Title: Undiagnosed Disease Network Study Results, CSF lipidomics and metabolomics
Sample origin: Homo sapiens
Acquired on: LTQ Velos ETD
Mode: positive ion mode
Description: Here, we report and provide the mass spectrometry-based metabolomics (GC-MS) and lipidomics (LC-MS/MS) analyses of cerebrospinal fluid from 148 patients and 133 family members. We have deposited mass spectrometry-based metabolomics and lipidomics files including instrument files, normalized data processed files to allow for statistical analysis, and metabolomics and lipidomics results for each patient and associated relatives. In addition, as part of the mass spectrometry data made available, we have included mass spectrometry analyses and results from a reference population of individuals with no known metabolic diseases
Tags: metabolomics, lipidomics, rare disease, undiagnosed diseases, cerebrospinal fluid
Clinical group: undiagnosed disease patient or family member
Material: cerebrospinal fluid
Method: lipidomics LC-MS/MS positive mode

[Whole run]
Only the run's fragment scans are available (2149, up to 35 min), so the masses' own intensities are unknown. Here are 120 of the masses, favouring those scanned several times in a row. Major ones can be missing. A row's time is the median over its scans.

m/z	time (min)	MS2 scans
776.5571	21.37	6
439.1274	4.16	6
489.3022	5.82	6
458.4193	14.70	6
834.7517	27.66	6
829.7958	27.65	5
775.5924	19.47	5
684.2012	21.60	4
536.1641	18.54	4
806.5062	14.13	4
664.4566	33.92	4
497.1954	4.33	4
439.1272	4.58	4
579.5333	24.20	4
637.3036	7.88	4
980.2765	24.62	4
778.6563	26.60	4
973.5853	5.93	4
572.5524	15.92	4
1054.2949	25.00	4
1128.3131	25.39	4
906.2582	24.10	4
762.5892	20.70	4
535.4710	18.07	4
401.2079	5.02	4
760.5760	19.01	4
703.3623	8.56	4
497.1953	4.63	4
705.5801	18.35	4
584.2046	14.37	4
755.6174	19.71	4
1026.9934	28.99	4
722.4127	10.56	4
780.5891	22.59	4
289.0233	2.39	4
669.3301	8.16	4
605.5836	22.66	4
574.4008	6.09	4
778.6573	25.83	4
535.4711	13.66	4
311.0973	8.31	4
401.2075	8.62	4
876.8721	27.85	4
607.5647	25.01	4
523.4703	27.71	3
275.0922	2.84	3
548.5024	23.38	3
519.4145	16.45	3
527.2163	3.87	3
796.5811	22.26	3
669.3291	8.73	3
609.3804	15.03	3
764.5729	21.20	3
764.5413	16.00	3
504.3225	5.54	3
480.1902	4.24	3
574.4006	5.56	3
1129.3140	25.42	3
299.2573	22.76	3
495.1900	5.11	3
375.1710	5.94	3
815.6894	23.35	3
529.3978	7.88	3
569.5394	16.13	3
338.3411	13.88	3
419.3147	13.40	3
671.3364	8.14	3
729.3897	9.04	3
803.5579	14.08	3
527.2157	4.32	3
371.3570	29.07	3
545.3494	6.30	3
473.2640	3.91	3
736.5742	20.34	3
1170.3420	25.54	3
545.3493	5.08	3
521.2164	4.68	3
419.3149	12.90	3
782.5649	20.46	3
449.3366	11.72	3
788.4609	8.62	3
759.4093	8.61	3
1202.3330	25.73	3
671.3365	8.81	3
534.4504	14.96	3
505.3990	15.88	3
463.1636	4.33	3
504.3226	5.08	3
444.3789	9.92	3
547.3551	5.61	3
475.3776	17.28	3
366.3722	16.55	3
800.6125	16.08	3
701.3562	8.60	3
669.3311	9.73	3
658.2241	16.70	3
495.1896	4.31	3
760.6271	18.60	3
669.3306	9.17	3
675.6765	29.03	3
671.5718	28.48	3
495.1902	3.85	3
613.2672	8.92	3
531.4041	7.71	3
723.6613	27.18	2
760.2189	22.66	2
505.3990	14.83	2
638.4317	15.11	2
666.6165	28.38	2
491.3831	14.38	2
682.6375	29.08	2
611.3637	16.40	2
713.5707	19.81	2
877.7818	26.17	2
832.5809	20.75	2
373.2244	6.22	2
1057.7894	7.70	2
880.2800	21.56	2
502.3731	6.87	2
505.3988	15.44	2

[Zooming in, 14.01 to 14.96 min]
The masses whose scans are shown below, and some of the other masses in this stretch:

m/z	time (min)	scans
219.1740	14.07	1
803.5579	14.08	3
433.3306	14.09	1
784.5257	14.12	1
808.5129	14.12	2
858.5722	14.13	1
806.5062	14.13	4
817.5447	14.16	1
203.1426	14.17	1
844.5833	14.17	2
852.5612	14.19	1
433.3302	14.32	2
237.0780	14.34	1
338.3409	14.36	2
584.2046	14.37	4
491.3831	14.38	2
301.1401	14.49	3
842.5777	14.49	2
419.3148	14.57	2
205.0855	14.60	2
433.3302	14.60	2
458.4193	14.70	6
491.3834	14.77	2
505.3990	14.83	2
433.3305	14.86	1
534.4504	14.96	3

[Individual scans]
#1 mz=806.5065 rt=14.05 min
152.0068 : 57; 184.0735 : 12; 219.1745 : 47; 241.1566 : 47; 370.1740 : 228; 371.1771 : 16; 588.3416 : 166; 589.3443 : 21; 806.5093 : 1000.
Tentatively CC(C)Cc1cc(Cn2c(=O)n(Cc3cc(CC(C)C)c(O)c(C(C)(C)C)c3)c(=O)n(Cc3cc(CC(C)C)c(O)c(C(C)(C)C)c3)c2=O)cc(C(C)(C)C)c1O or a related isomer (C48H69N3O6, [M+Na]+). Estimated probability 0.51.
Assigned peaks:
152.0068 C3H3N3NaO3+
219.1745 C15H23O+
241.1566 C15H22NaO+
370.1740 C18H25N3NaO4+
806.5093 precursor

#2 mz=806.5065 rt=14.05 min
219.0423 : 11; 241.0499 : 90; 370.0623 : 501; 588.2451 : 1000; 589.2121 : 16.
Tentative composition C48H69N3NaO6+. A better scan would help confirm this.

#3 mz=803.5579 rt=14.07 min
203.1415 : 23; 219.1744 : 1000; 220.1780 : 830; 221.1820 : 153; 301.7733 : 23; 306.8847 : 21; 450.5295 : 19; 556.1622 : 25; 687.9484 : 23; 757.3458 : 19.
Tentatively Irganox 3114, CC(C)(C)c1cc(Cn2c(=O)n(Cc3cc(C(C)(C)C)c(O)c(C(C)(C)C)c3)c(=O)n(Cc3cc(C(C)(C)C)c(O)c(C(C)(C)C)c3)c2=O)cc(C(C)(C)C)c1O (C48H69N3O6, [M+NH4]+). The selected precursor is its M+2 isotope peak. Estimated probability 0.50.

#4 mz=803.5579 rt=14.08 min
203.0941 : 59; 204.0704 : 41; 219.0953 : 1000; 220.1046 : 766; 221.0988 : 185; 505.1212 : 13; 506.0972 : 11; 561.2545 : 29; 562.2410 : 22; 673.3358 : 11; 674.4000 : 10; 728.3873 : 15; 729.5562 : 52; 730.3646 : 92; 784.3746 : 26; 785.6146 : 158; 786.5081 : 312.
Tentative composition C48H73N4O6+. The selected precursor is its M+2 isotope peak.

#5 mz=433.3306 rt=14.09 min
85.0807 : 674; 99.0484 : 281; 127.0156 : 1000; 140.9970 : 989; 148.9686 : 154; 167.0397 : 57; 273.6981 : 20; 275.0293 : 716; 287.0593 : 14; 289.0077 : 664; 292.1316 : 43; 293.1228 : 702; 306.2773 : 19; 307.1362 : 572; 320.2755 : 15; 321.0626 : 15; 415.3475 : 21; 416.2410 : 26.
Tentative composition C27H45O4+. A better scan would help confirm this. Some main peaks are unassigned, so the spectrum may be mixed.

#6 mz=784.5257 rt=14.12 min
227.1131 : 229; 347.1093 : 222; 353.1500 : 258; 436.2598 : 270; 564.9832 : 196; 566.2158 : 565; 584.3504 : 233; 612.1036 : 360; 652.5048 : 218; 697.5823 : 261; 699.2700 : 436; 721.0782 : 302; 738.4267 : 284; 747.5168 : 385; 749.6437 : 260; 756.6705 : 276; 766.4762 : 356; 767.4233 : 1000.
Comes out with scan 1, and together they fit one molecule, C48H69N3O6, as [M+Na]+ there and [M+H]+ here. So this ion is probably C48H70N3O6+.

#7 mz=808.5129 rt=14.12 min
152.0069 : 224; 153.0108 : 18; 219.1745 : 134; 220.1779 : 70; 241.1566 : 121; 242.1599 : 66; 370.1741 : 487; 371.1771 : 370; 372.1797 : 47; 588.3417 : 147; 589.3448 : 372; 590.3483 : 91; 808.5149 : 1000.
Tentative composition C48H69N3NaO6+. The selected precursor is its M+2 isotope peak. Estimated probability 0.71.

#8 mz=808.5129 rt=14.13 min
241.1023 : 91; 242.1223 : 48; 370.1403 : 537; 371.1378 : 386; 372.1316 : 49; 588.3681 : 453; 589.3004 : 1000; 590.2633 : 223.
Likely formula C48H69N3O6 ([M+Na]+, ion C48H69N3NaO6+). The selected precursor is its M+2 isotope peak. Estimated probability 0.70.

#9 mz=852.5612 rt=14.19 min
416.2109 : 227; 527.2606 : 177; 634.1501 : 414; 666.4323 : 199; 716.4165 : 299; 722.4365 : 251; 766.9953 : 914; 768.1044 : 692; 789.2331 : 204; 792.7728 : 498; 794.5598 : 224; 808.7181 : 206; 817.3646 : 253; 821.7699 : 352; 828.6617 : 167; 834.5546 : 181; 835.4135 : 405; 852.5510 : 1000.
Mass differences fit H2O to 834.5546.

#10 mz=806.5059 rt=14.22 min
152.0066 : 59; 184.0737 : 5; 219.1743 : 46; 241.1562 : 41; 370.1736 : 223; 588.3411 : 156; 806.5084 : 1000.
Tentatively CC(C)Cc1cc(Cn2c(=O)n(Cc3cc(CC(C)C)c(O)c(C(C)(C)C)c3)c(=O)n(Cc3cc(CC(C)C)c(O)c(C(C)(C)C)c3)c2=O)cc(C(C)(C)C)c1O or a related isomer (C48H69N3O6, [M+Na]+). Estimated probability 0.51.
Assigned peaks:
152.0066 C3H3N3NaO3+
219.1743 C15H23O+
241.1562 C15H22NaO+
370.1736 C18H25N3NaO4+
806.5084 precursor

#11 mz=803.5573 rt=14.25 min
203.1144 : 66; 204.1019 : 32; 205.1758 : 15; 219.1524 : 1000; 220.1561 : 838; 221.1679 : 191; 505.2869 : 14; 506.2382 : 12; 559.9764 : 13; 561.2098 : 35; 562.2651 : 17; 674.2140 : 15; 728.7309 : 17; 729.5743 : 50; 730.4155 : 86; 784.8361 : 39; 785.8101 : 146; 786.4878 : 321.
Tentative composition C48H73N4O6+. The selected precursor is its M+2 isotope peak.

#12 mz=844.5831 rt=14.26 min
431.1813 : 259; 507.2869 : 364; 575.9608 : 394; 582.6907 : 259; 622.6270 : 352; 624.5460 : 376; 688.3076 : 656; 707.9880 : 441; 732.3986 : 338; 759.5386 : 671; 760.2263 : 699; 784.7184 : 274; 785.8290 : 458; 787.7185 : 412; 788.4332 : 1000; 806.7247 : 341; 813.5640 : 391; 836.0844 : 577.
Tentative composition C49H83NO8P+. Some main peaks are unassigned, so the spectrum may be mixed.

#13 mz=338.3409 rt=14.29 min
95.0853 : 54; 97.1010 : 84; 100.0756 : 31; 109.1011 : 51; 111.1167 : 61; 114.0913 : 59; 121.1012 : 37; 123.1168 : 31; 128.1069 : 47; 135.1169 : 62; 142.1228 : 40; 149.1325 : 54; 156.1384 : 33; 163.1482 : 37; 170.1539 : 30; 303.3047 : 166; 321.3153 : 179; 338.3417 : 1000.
FA 22:1 amide, C22H43NO, [M+H]+ (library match). Double-bond position and branching are not determined.
Assigned peaks:
97.1010 C7H13+
109.1011 C8H13+
111.1167 C8H15+
114.0913 C6H12NO+
121.1012 C9H13+
123.1168 C9H15+
128.1069 C7H14NO+
135.1169 C10H15+
142.1228 C8H16NO+
149.1325 C11H17+
156.1384 C9H18NO+
163.1482 C12H19+
170.1539 C10H20NO+
303.3047 C22H39+ (H2O + NH3 lost)
321.3153 C22H41O+ (NH3 lost)
338.3417 precursor

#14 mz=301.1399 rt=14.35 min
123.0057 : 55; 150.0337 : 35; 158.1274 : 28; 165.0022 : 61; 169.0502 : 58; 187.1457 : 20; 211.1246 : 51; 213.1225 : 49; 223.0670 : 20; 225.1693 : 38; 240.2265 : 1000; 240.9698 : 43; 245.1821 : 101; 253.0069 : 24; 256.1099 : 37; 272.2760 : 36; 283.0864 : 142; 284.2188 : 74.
Tentative composition C16H22NaO4+. A better scan would help confirm this.

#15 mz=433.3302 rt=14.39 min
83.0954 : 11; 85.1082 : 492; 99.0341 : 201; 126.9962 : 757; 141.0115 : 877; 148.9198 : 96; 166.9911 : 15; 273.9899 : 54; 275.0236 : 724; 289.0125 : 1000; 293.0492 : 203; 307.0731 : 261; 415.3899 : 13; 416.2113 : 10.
Tentative composition C27H45O4+. A better scan would help confirm this. Some main peaks are unassigned, so the spectrum may be mixed.

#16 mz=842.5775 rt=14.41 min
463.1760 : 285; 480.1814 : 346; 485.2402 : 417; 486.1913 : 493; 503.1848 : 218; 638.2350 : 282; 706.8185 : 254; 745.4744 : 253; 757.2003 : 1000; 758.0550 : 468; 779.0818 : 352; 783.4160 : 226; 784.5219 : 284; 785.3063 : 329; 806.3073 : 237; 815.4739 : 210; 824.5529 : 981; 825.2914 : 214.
Tentative composition C50H76N5O6+. Another ion of the same compound would help confirm this.

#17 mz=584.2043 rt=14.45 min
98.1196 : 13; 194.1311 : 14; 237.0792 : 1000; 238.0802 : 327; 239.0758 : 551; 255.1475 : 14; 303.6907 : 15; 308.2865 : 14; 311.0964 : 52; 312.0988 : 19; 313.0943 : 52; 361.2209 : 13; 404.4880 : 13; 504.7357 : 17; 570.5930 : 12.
Candidate ion formulas, none certain: C29H34N3O8S+, score 0.10.

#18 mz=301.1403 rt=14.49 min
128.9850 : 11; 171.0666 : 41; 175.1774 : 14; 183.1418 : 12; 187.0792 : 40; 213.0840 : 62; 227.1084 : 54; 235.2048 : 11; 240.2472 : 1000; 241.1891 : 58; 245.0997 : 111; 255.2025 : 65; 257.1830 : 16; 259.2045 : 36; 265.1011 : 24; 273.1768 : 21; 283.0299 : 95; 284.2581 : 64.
Tentative composition C16H22NaO4+. A better scan would help confirm this.

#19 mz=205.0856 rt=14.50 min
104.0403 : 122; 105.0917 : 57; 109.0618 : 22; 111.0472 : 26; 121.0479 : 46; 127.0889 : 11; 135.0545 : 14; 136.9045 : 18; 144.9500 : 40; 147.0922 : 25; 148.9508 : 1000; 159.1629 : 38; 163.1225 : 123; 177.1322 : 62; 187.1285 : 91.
The ion is C12H13O3+. A better scan would help confirm this. Some main peaks are unassigned, so the spectrum may be mixed.

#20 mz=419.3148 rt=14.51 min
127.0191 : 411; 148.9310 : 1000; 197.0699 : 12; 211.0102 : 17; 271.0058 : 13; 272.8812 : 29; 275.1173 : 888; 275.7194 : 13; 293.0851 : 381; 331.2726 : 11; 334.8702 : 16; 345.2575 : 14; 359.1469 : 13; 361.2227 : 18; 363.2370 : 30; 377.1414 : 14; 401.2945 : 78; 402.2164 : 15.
The ion is C26H43O4+. A better scan would help confirm this. Some main peaks are unassigned, so the spectrum may be mixed.

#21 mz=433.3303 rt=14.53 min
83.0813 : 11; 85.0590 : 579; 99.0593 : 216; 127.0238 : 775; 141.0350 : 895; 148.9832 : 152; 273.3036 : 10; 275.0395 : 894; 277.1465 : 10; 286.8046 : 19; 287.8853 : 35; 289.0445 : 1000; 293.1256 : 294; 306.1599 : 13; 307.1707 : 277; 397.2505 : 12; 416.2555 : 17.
Tentative composition C27H45O4+. A better scan would help confirm this. Some main peaks are unassigned, so the spectrum may be mixed.

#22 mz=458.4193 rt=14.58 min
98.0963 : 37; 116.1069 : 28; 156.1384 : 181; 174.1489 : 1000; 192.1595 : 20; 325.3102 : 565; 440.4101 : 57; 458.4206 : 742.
Likely formula C27H55NO4 ([M+H]+, ion C27H56NO4+). Estimated probability 0.94. Class: Fatty Acyls.
Assigned peaks:
156.1384 C9H18NO+
174.1489 C9H20NO2+
325.3102 C21H41O2+
440.4101 C27H54NO3+ (H2O lost)
458.4206 precursor
Possible structures for C27H55NO4 [M+H]+ (probability):
CCCCCCCCCCCCCCCCCC(=O)OC(C)CN(CC(C)O)CC(C)O (in silico): 0.10
none of these: 0.90

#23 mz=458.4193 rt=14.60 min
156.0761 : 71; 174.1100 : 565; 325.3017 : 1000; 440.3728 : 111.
Tentative composition C27H56NO4+. Some main peaks are unassigned, so the spectrum may be mixed.

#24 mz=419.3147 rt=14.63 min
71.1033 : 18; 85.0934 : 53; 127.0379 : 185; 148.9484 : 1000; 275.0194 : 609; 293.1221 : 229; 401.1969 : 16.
Tentative composition C26H43O4+. Some main peaks are unassigned, so the spectrum may be mixed.

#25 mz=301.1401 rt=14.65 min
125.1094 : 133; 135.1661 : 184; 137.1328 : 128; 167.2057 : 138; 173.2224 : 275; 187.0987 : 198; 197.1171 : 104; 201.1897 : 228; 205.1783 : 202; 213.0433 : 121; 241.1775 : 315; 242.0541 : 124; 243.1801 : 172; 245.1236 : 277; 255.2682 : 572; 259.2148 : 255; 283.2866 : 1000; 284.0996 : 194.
Tentative composition C16H22NaO4+. A better scan would help confirm this.

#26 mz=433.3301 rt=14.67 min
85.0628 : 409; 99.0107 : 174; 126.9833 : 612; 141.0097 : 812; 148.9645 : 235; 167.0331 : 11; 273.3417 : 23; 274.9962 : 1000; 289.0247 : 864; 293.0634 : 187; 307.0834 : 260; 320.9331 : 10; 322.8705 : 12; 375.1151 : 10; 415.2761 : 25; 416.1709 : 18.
Tentative composition C27H45O4+. A better scan would help confirm this. Some main peaks are unassigned, so the spectrum may be mixed.

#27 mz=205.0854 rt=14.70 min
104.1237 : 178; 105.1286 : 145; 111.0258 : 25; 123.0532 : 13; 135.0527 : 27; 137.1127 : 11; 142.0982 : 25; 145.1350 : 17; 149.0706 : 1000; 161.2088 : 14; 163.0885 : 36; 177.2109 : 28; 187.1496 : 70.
Tentative composition C12H13O3+. A better scan would help confirm this. Some main peaks are unassigned, so the spectrum may be mixed.

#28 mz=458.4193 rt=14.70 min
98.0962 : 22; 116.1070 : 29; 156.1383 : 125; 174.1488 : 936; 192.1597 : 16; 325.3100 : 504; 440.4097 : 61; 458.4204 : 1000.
Likely formula C27H55NO4 ([M+H]+, ion C27H56NO4+). Estimated probability 0.94.
Assigned peaks:
156.1383 C9H18NO+
174.1488 C9H20NO2+
325.3100 C21H41O2+
440.4097 C27H54NO3+ (H2O lost)
458.4204 precursor
Possible structures for C27H55NO4 [M+H]+ (probability):
CCCCCCCCCCCCCCCCCC(=O)OC(C)CN(CC(C)O)CC(C)O (in silico): 0.10
none of these: 0.90

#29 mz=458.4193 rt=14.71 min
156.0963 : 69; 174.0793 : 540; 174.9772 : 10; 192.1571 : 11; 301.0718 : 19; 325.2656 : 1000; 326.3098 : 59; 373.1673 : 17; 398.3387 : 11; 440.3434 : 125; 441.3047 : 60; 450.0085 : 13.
The ion is C27H56NO4+. A better scan would help confirm this. Some main peaks are unassigned, so the spectrum may be mixed.

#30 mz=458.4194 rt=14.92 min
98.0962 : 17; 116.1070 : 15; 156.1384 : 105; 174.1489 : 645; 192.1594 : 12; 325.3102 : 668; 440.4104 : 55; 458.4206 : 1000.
Likely formula C27H55NO4 ([M+H]+, ion C27H56NO4+). Estimated probability 0.94.
Assigned peaks:
156.1384 C9H18NO+
174.1489 C9H20NO2+
325.3102 C21H41O2+
440.4104 C27H54NO3+ (H2O lost)
458.4206 precursor
Possible structures for C27H55NO4 [M+H]+ (probability):
CCCCCCCCCCCCCCCCCC(=O)OC(C)CN(CC(C)O)CC(C)O (in silico): 0.10
none of these: 0.90

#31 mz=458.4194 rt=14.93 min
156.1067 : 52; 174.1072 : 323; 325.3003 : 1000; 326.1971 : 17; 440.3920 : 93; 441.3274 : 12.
Tentative composition C27H56NO4+. A better scan would help confirm this.

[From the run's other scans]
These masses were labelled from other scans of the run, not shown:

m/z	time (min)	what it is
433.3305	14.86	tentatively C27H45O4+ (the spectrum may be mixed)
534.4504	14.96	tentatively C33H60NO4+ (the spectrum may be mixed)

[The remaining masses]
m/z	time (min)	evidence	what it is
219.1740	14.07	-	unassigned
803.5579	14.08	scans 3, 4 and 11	perhaps an isotope peak of C48H73N4O6+
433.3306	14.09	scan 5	tentatively C27H45O4+ (the spectrum may be mixed)
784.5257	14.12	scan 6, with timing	probably [M+H]+ of the molecule that gives 806.5062 (C48H69N3O6), usually a lab contaminant
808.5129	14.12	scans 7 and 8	perhaps an isotope peak of C48H69N3NaO6+
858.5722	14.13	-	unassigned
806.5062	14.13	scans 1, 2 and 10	tentatively CC(C)Cc1cc(Cn2c(=O)n(Cc3cc(CC(C)C)c(O)c(C(C)(C)C)c3)c(=O)n(Cc3cc(CC(C)C)c(O)c(C(C)(C)C)c3)c2=O)cc(C(C)(C)C)c1O or an isomer, C48H69N3O6 [M+Na]+, usually a lab contaminant
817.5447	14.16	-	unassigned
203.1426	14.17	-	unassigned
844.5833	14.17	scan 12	tentatively C49H83NO8P+ (the spectrum may be mixed)
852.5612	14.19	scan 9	unassigned
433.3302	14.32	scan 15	tentatively C27H45O4+ (the spectrum may be mixed)
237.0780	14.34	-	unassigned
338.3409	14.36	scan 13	putatively FA 22:1 amide, C22H43NO [M+H]+, usually a lab contaminant
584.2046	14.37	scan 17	unassigned
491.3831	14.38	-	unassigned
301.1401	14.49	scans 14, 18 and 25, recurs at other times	tentatively C16H22NaO4+ (perhaps background, or a peak's tail)
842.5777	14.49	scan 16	tentatively C50H76N5O6+
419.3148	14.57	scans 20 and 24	probably C26H43O4+ (the spectrum may be mixed)
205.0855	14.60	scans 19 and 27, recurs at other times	probably C12H13O3+ (the spectrum may be mixed) (perhaps background, or a peak's tail)
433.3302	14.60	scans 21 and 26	tentatively C27H45O4+ (the spectrum may be mixed)
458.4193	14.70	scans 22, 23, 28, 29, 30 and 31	probably C27H55NO4 [M+H]+
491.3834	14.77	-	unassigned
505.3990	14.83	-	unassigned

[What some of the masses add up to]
- At 14.13 min, 2 masses probably come from one molecule, tentatively CC(C)Cc1cc(Cn2c(=O)n(Cc3cc(CC(C)C)c(O)c(C(C)(C)C)c3)c(=O)n(Cc3cc(CC(C)C)c(O)c(C(C)(C)C)c3)c2=O)cc(C(C)(C)C)c1O or an isomer (C48H69N3O6), usually a lab contaminant: 806.5062 [M+Na]+ and 784.5257 [M+H]+.